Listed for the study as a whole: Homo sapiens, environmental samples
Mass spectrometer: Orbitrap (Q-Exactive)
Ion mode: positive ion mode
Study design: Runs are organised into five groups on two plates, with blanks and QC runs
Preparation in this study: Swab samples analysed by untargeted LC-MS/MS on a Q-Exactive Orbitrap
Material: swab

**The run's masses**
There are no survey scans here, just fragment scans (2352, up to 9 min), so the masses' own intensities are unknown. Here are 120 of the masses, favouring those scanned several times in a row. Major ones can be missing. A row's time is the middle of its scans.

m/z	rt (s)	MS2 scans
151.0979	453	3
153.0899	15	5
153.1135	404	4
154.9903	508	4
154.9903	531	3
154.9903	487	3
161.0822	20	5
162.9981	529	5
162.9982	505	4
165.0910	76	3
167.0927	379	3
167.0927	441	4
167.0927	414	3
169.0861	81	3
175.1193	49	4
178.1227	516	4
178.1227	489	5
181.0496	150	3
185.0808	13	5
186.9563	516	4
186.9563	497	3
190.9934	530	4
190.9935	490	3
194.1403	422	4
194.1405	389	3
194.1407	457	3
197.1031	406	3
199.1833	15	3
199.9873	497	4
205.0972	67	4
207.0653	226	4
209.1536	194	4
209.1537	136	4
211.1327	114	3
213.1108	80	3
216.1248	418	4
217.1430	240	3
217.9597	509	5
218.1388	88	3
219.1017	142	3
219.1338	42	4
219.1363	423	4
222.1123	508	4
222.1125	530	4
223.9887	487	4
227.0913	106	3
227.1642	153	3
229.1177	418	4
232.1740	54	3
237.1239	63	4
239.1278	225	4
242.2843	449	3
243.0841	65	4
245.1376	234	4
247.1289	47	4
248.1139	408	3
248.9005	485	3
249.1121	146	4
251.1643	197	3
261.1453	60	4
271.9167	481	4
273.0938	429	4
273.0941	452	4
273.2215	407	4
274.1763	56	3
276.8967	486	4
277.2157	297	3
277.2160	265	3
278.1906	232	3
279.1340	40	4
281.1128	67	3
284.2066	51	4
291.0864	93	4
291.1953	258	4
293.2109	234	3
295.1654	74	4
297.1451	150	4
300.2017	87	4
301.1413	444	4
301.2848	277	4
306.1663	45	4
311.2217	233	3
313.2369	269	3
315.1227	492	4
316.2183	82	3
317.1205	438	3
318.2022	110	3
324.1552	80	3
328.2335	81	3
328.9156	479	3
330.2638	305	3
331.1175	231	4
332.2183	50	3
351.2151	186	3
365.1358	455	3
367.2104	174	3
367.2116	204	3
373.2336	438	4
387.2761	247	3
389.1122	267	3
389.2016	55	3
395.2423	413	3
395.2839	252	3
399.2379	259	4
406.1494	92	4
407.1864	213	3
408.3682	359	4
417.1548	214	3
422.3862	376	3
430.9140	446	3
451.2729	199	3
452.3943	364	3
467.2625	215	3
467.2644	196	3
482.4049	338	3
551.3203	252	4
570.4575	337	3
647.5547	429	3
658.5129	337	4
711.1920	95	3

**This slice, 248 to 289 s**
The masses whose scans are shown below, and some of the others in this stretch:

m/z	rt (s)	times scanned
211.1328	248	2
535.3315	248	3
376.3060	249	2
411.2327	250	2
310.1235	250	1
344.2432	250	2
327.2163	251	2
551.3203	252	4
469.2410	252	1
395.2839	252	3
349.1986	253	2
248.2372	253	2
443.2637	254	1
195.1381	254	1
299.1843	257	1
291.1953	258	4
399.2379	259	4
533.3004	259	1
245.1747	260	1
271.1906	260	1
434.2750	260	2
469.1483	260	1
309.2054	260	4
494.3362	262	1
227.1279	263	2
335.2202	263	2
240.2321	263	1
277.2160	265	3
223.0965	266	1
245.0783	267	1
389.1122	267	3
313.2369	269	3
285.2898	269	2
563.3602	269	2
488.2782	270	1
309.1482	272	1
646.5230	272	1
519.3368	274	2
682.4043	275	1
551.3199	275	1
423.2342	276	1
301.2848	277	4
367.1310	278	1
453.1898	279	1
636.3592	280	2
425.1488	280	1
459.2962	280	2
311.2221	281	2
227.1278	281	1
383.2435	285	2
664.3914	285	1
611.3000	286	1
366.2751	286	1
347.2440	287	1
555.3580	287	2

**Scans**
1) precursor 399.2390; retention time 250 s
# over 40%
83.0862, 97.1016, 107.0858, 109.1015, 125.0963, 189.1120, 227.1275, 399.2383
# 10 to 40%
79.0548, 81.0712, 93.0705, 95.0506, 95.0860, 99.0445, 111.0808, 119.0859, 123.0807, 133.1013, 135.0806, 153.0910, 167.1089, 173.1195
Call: C21H35O7+; most likely C21H34O7 as [M+H]+. No structure assigned. Confidence 0.70.
Peak assignments:
  79.0548 = C6H7+
  83.0862 = C6H11+
  93.0705 = C7H9+
  95.0860 = C7H11+
  97.1016 = C7H13+
  99.0445 = C5H7O2+
  107.0858 = C8H11+
  109.1015 = C8H13+
  111.0808 = C7H11O+
  119.0859 = C9H11+
  123.0807 = C8H11O+
  125.0963 = C8H13O+
  133.1013 = C10H13+
  135.0806 = C9H11O+
  153.0910 = C9H13O2+
  189.1120 = C9H17O4+
  227.1275 = C12H19O4+
  399.2383 = C21H35O7+ precursor

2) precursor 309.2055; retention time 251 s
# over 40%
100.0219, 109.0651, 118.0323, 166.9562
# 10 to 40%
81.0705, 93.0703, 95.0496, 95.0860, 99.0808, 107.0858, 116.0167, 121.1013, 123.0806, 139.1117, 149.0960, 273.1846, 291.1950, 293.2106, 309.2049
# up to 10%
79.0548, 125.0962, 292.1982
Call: C18H29O4+; most likely C18H28O4 as [M+H]+. No structure assigned. Confidence 0.71.
Peak assignments:
  79.0548 = C6H7+
  81.0705 = C6H9+
  93.0703 = C7H9+
  95.0496 = C6H7O+
  95.0860 = C7H11+
  99.0808 = C6H11O+
  107.0858 = C8H11+
  109.0651 = C7H9O+
  121.1013 = C9H13+
  123.0806 = C8H11O+
  125.0962 = C8H13O+
  139.1117 = C9H15O+
  149.0960 = C10H13O+
  273.1846 = C18H25O2+
  291.1950 = C18H27O3+
  309.2049 = C18H29O4+ precursor

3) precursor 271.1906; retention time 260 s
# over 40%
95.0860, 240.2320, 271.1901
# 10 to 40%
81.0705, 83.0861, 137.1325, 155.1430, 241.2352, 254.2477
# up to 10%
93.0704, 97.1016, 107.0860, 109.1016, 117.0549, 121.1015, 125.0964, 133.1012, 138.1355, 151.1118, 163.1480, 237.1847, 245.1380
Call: C15H27O4+; most likely C15H26O4 as [M+H]+. No structure assigned. Confidence 0.74.
Peak assignments:
  81.0705 = C6H9+
  83.0861 = C6H11+
  93.0704 = C7H9+
  95.0860 = C7H11+
  97.1016 = C7H13+
  107.0860 = C8H11+
  109.1016 = C8H13+
  117.0549 = C5H9O3+
  121.1015 = C9H13+
  125.0964 = C8H13O+
  133.1012 = C10H13+
  137.1325 = C10H17+
  151.1118 = C10H15O+
  155.1430 = C10H19O+
  163.1480 = C12H19+
  271.1901 = C15H27O4+ precursor
Candidates for C15H26O4 [M+H]+, with the chance of each:
  42% Ethylene brassylate, O=C1CCCCCCCCCCCC(=O)OCCO1
  9% methyl 12-acetyloxydodec-10-enoate, COC(=O)CCCCCCCCC=CCOC(C)=O
  49% something else

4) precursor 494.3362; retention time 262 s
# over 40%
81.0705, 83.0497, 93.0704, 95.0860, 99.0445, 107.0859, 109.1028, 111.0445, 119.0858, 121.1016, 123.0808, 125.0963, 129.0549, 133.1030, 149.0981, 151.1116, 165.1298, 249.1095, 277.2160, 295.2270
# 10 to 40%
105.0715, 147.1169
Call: Low-mass fragments fit 147.1169 C11H15+, 129.0549 C6H9O3+, 125.0963 C8H13O+, 123.0808 C8H11O+, 121.1016 C9H13+, 119.0858 C9H11+, 111.0445 C6H7O2+, 107.0859 C8H11+, 99.0445 C5H7O2+, 95.0860 C7H11+, 93.0704 C7H9+, 83.0497 C5H7O+, 81.0705 C6H9+.

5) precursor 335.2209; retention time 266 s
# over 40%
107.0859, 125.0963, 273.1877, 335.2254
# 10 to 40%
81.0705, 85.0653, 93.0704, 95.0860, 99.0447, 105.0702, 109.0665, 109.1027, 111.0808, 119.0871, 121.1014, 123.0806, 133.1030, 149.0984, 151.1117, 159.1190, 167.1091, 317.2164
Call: Low-mass fragments fit 125.0963 C8H13O+, 123.0806 C8H11O+, 121.1014 C9H13+, 111.0808 C7H11O+, 107.0859 C8H11+, 105.0702 C8H9+, 99.0447 C5H7O2+, 95.0860 C7H11+, 93.0704 C7H9+, 85.0653 C5H9O+, 81.0705 C6H9+.

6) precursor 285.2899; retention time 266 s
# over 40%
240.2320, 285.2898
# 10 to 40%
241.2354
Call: Likely N-[3-(Dimethylamino)propyl]dodecanamide, CCCCCCCCCCCC(=O)NCCCN(C)C or a close isomer (C17H36N2O, [M+H]+). Confidence 0.90. Likely class: Fatty Acyls.
Peak assignments:
  240.2320 = C15H30NO+
  285.2898 = C17H37N2O+ precursor

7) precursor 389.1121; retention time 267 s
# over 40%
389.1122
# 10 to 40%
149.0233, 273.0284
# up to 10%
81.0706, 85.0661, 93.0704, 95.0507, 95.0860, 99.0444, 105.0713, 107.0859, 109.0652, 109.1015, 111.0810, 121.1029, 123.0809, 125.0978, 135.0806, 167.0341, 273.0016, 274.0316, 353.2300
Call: Low-mass fragments fit 135.0806 C9H11O+, 123.0809 C8H11O+, 111.0810 C7H11O+, 109.1015 C8H13+, 109.0652 C7H9O+, 107.0859 C8H11+, 99.0444 C5H7O2+, 95.0860 C7H11+, 93.0704 C7H9+, 81.0706 C6H9+.

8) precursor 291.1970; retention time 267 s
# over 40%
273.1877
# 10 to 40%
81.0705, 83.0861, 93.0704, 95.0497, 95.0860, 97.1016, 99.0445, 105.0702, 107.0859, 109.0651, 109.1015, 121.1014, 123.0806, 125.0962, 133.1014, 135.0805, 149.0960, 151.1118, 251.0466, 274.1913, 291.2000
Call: Ion formula probably C18H27O3+. A better scan would help confirm this. Confidence 0.87.
Peak assignments:
  81.0705 = C6H9+
  83.0861 = C6H11+
  93.0704 = C7H9+
  95.0497 = C6H7O+
  95.0860 = C7H11+
  97.1016 = C7H13+
  99.0445 = C5H7O2+
  105.0702 = C8H9+
  107.0859 = C8H11+
  109.0651 = C7H9O+
  109.1015 = C8H13+
  121.1014 = C9H13+
  123.0806 = C8H11O+
  125.0962 = C8H13O+
  133.1014 = C10H13+
  135.0805 = C9H11O+
  149.0960 = C10H13O+
  151.1118 = C10H15O+

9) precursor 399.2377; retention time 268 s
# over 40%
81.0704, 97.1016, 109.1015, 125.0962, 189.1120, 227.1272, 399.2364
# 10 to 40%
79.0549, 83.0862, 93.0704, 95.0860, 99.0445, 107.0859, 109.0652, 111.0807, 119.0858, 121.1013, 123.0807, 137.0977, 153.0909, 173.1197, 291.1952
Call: C21H35O7+; most likely C21H34O7 as [M+H]+. No structure assigned. Confidence 0.71.
Peak assignments:
  79.0549 = C6H7+
  81.0704 = C6H9+
  83.0862 = C6H11+
  93.0704 = C7H9+
  95.0860 = C7H11+
  97.1016 = C7H13+
  99.0445 = C5H7O2+
  107.0859 = C8H11+
  109.0652 = C7H9O+
  109.1015 = C8H13+
  111.0807 = C7H11O+
  119.0858 = C9H11+
  121.1013 = C9H13+
  123.0807 = C8H11O+
  125.0962 = C8H13O+
  153.0909 = C9H13O2+
  189.1120 = C9H17O4+
  227.1272 = C12H19O4+
  291.1952 = C18H27O3+
  399.2364 = C21H35O7+ precursor

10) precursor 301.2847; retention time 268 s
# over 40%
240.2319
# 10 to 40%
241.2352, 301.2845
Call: Likely lauramidopropyl dimethylamine oxide, CCCCCCCCCCCC(=O)NCCC[N+](C)(C)[O-] or a close isomer (C17H36N2O2, [M+H]+). Confidence 0.76. Likely class: Fatty Acyls.
Peak assignments:
  240.2319 = C15H30NO+
  301.2845 = C17H37N2O2+ precursor

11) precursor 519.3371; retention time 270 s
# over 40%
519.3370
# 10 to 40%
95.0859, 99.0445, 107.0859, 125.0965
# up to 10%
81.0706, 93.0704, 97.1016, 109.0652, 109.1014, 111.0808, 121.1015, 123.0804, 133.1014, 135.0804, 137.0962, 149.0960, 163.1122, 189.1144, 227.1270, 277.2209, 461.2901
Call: Low-mass fragments fit 163.1122 C11H15O+, 137.0962 C9H13O+, 133.1014 C10H13+, 125.0965 C8H13O+, 121.1015 C9H13+, 111.0808 C7H11O+, 109.1014 C8H13+, 109.0652 C7H9O+, 107.0859 C8H11+, 99.0445 C5H7O2+, 97.1016 C7H13+, 95.0859 C7H11+, 93.0704 C7H9+, 81.0706 C6H9+.

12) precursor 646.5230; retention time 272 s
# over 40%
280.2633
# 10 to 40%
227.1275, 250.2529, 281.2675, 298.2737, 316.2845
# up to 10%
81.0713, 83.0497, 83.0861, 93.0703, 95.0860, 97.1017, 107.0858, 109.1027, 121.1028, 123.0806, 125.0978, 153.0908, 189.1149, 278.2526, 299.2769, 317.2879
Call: Low-mass fragments fit 107.0858 C8H11+, 97.1017 C7H13+, 95.0860 C7H11+.

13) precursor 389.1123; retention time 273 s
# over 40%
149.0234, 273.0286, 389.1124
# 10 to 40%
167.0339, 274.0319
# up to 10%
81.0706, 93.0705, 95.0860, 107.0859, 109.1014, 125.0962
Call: Formula candidates: C14H21N4O7S+ 0.21; C22H17N2O5+ 0.13.

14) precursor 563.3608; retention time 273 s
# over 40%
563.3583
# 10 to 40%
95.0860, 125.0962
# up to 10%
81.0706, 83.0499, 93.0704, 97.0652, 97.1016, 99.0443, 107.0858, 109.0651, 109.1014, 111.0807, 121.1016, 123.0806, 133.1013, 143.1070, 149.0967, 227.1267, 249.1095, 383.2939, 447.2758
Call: Ion formula probably C32H51O8+. A better scan would help confirm this. Confidence 0.67.
Peak assignments:
  81.0706 = C6H9+
  83.0499 = C5H7O+
  93.0704 = C7H9+
  95.0860 = C7H11+
  97.0652 = C6H9O+
  97.1016 = C7H13+
  99.0443 = C5H7O2+
  107.0858 = C8H11+
  109.0651 = C7H9O+
  109.1014 = C8H13+
  111.0807 = C7H11O+
  121.1016 = C9H13+
  123.0806 = C8H11O+
  125.0962 = C8H13O+
  133.1013 = C10H13+
  143.1070 = C8H15O2+
  149.0967 = C10H13O+
  383.2939 = C26H39O2+
  447.2758 = C26H39O6+
  563.3583 = C32H51O8+ precursor

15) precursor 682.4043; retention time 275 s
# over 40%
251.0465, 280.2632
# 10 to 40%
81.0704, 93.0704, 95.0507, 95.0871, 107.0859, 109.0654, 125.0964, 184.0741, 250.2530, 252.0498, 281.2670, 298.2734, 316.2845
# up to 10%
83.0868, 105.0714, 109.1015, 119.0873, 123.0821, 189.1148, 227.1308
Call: Low-mass fragments fit 125.0964 C8H13O+, 109.1015 C8H13+, 109.0654 C7H9O+, 107.0859 C8H11+, 93.0704 C7H9+, 81.0704 C6H9+.

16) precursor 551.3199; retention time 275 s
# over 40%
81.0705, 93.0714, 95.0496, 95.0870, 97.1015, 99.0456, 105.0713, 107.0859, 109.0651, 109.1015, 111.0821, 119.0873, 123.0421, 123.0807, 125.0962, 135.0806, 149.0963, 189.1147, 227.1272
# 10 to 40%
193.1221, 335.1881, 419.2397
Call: Low-mass fragments fit 149.0963 C10H13O+, 135.0806 C9H11O+, 125.0962 C8H13O+, 123.0807 C8H11O+, 109.1015 C8H13+, 109.0651 C7H9O+, 107.0859 C8H11+, 97.1015 C7H13+, 95.0496 C6H7O+, 81.0705 C6H9+.

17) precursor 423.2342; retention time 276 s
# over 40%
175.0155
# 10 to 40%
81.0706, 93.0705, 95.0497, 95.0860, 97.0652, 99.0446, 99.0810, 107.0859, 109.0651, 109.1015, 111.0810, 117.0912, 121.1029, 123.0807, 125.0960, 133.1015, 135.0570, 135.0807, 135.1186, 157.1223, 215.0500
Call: Low-mass fragments fit 135.0807 C9H11O+, 133.1015 C10H13+, 123.0807 C8H11O+, 117.0912 C6H13O2+, 111.0810 C7H11O+, 109.1015 C8H13+, 109.0651 C7H9O+, 107.0859 C8H11+, 99.0810 C6H11O+, 99.0446 C5H7O2+, 97.0652 C6H9O+, 95.0860 C7H11+, 95.0497 C6H7O+, 93.0705 C7H9+, 81.0706 C6H9+.

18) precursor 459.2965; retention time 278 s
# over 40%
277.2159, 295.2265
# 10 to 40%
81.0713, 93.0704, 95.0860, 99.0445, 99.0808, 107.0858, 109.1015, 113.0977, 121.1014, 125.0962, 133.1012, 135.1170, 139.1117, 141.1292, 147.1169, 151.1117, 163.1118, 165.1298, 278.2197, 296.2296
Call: Ion formula probably C24H43O8+. May be an in-source fragment. Confidence 0.64.
Peak assignments:
  93.0704 = C7H9+
  95.0860 = C7H11+
  99.0445 = C5H7O2+
  99.0808 = C6H11O+
  107.0858 = C8H11+
  109.1015 = C8H13+
  121.1014 = C9H13+
  125.0962 = C8H13O+
  133.1012 = C10H13+
  135.1170 = C10H15+
  139.1117 = C9H15O+
  147.1169 = C11H15+
  151.1117 = C10H15O+
  163.1118 = C11H15O+
  277.2159 = C18H29O2+
  295.2265 = C18H31O3+

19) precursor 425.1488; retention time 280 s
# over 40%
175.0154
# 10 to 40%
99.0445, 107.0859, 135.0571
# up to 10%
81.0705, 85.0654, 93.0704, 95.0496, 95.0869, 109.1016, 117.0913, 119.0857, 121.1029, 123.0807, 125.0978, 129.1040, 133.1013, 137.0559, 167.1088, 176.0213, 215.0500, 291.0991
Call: Low-mass fragments fit 133.1013 C10H13+, 123.0807 C8H11O+, 117.0913 C6H13O2+, 109.1016 C8H13+, 107.0859 C8H11+, 99.0445 C5H7O2+, 95.0496 C6H7O+, 93.0704 C7H9+, 81.0705 C6H9+.

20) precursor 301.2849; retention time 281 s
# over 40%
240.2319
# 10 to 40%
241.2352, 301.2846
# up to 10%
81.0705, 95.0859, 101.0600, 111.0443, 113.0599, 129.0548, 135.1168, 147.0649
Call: Likely lauramidopropyl dimethylamine oxide, CCCCCCCCCCCC(=O)NCCC[N+](C)(C)[O-] or a close isomer (C17H36N2O2, [M+H]+). Confidence 0.73.
Peak assignments:
  81.0705 = C6H9+
  95.0859 = C7H11+
  101.0600 = C5H9O2+
  111.0443 = C6H7O2+
  113.0599 = C6H9O2+
  240.2319 = C15H30NO+
  301.2846 = C17H37N2O2+ precursor

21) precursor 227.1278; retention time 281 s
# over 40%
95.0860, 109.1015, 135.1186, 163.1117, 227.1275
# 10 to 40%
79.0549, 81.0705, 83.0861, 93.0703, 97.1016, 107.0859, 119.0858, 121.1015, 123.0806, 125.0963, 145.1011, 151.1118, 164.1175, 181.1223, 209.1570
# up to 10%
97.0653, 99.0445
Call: C12H19O4+; most likely C12H18O4 as [M+H]+. No structure assigned. Confidence 0.83.
Peak assignments:
  79.0549 = C6H7+
  81.0705 = C6H9+
  83.0861 = C6H11+
  93.0703 = C7H9+
  95.0860 = C7H11+
  97.0653 = C6H9O+
  97.1016 = C7H13+
  99.0445 = C5H7O2+
  107.0859 = C8H11+
  109.1015 = C8H13+
  119.0858 = C9H11+
  121.1015 = C9H13+
  123.0806 = C8H11O+
  125.0963 = C8H13O+
  145.1011 = C11H13+
  151.1118 = C10H15O+
  163.1117 = C11H15O+
  181.1223 = C11H17O2+
  227.1275 = C12H19O4+ precursor

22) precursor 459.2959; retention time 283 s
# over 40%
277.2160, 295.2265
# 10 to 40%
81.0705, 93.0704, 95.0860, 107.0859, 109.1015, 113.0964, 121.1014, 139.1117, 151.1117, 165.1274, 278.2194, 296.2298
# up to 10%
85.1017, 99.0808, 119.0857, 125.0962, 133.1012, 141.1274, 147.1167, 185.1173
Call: Formula candidates: C24H43O8+ 0.71; C25H39N4O4+ 0.15. The first would be C24H42O8 as [M+H]+. Under C24H43O8+: fragments: 295.2265 C18H31O3+, 277.2160 C18H29O2+, 185.1173 C10H17O3+, 165.1274 C11H17O+, 151.1117 C10H15O+, 147.1167 C11H15+, 141.1274 C9H17O+, 139.1117 C9H15O+, 133.1012 C10H13+, 125.0962 C8H13O+, 121.1014 C9H13+, 119.0857 C9H11+, 113.0964 C7H13O+, 109.1015 C8H13+, 107.0859 C8H11+, 99.0808 C6H11O+, 95.0860 C7H11+, 93.0704 C7H9+, 85.1017 C6H13+, 81.0705 C6H9+.

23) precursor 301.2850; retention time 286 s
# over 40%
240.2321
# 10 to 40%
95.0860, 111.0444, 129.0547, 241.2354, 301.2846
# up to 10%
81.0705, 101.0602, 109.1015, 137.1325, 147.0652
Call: Likely lauramidopropyl dimethylamine oxide, CCCCCCCCCCCC(=O)NCCC[N+](C)(C)[O-] or a close isomer (C17H36N2O2, [M+H]+). Confidence 0.72. Likely class: Fatty Acyls.
Peak assignments:
  81.0705 = C6H9+
  95.0860 = C7H11+
  101.0602 = C5H9O2+
  111.0444 = C6H7O2+
  240.2321 = C15H30NO+
  301.2846 = C17H37N2O2+ precursor

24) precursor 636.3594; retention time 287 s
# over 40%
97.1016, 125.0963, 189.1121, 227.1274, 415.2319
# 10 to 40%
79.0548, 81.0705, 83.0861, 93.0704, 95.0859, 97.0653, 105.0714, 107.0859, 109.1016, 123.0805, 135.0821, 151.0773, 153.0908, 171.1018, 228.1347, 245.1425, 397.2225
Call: Ion formula probably C30H54NO13+. Confidence 0.88.
Peak assignments:
  79.0548 = C6H7+
  81.0705 = C6H9+
  83.0861 = C6H11+
  93.0704 = C7H9+
  95.0859 = C7H11+
  97.0653 = C6H9O+
  97.1016 = C7H13+
  107.0859 = C8H11+
  109.1016 = C8H13+
  123.0805 = C8H11O+
  125.0963 = C8H13O+
  153.0908 = C9H13O2+
  171.1018 = C9H15O3+
  189.1121 = C9H17O4+
  227.1274 = C12H19O4+
  245.1425 = C15H19NO2+•
  397.2225 = C21H33O7+
  415.2319 = C21H35O8+

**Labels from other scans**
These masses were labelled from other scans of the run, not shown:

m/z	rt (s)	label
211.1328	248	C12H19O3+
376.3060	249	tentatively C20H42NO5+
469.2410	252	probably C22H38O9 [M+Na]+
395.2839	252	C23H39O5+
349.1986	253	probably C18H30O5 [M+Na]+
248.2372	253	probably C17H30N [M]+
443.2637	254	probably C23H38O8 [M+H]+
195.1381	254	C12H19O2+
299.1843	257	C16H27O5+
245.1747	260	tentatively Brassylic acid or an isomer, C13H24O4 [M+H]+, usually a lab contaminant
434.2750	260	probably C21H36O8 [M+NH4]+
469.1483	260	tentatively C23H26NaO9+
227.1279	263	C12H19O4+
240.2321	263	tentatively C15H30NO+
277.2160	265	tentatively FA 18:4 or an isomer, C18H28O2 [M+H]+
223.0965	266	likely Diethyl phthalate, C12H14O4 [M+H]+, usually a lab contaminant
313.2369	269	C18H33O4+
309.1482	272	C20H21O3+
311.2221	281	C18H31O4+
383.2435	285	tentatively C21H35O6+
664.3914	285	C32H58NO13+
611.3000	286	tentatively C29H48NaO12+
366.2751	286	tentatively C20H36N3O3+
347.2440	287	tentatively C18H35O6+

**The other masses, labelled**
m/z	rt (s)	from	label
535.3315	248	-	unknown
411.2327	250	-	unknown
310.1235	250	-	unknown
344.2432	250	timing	probably [M+NH4]+ of the molecule that gives 349.1986 (C18H30O5)
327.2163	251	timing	probably [M+H]+ of the molecule that gives 349.1986 (C18H30O5)
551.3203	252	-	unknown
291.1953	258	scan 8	tentatively C18H27O3+
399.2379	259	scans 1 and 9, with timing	probably [M+H-H2O]+ of the molecule that gives 434.2750 (C21H36O8)
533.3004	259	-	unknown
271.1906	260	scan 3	probably C15H26O4 [M+H]+
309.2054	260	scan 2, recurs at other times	probably C18H28O4 [M+H]+ (perhaps background, or a peak's tail)
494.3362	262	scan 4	unknown
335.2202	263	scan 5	unknown
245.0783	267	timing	probably [M+Na]+ of the molecule that gives 223.0965 (likely Diethyl phthalate), usually a lab contaminant
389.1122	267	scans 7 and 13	unknown
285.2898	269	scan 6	likely N-[3-(Dimethylamino)propyl]dodecanamide or an isomer, C17H36N2O [M+H]+, usually a lab contaminant
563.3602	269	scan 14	tentatively C32H51O8+
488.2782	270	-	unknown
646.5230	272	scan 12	unknown
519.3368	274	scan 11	unknown
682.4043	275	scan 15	unknown
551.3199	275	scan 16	unknown
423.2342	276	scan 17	unknown
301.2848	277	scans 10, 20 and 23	likely lauramidopropyl dimethylamine oxide or an isomer, C17H36N2O2 [M+H]+, usually a lab contaminant
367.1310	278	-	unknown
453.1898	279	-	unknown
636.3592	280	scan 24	tentatively C30H54NO13+
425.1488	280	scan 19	unknown
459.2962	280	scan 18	tentatively C24H43O8+
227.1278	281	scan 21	probably C12H18O4 [M+H]+
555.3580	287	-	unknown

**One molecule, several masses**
- At 253 s, 3 masses probably come from one molecule, C18H30O5: 349.1986 [M+Na]+, 327.2163 [M+H]+ and 344.2432 [M+NH4]+.
- At 260 s, 2 masses probably come from one molecule, C21H36O8: 434.2750 [M+NH4]+ and 399.2379 [M+H-H2O]+.
- At 266 s, 2 masses probably come from one molecule, likely Diethyl phthalate (C12H14O4), usually a lab contaminant: 223.0965 [M+H]+ and 245.0783 [M+Na]+.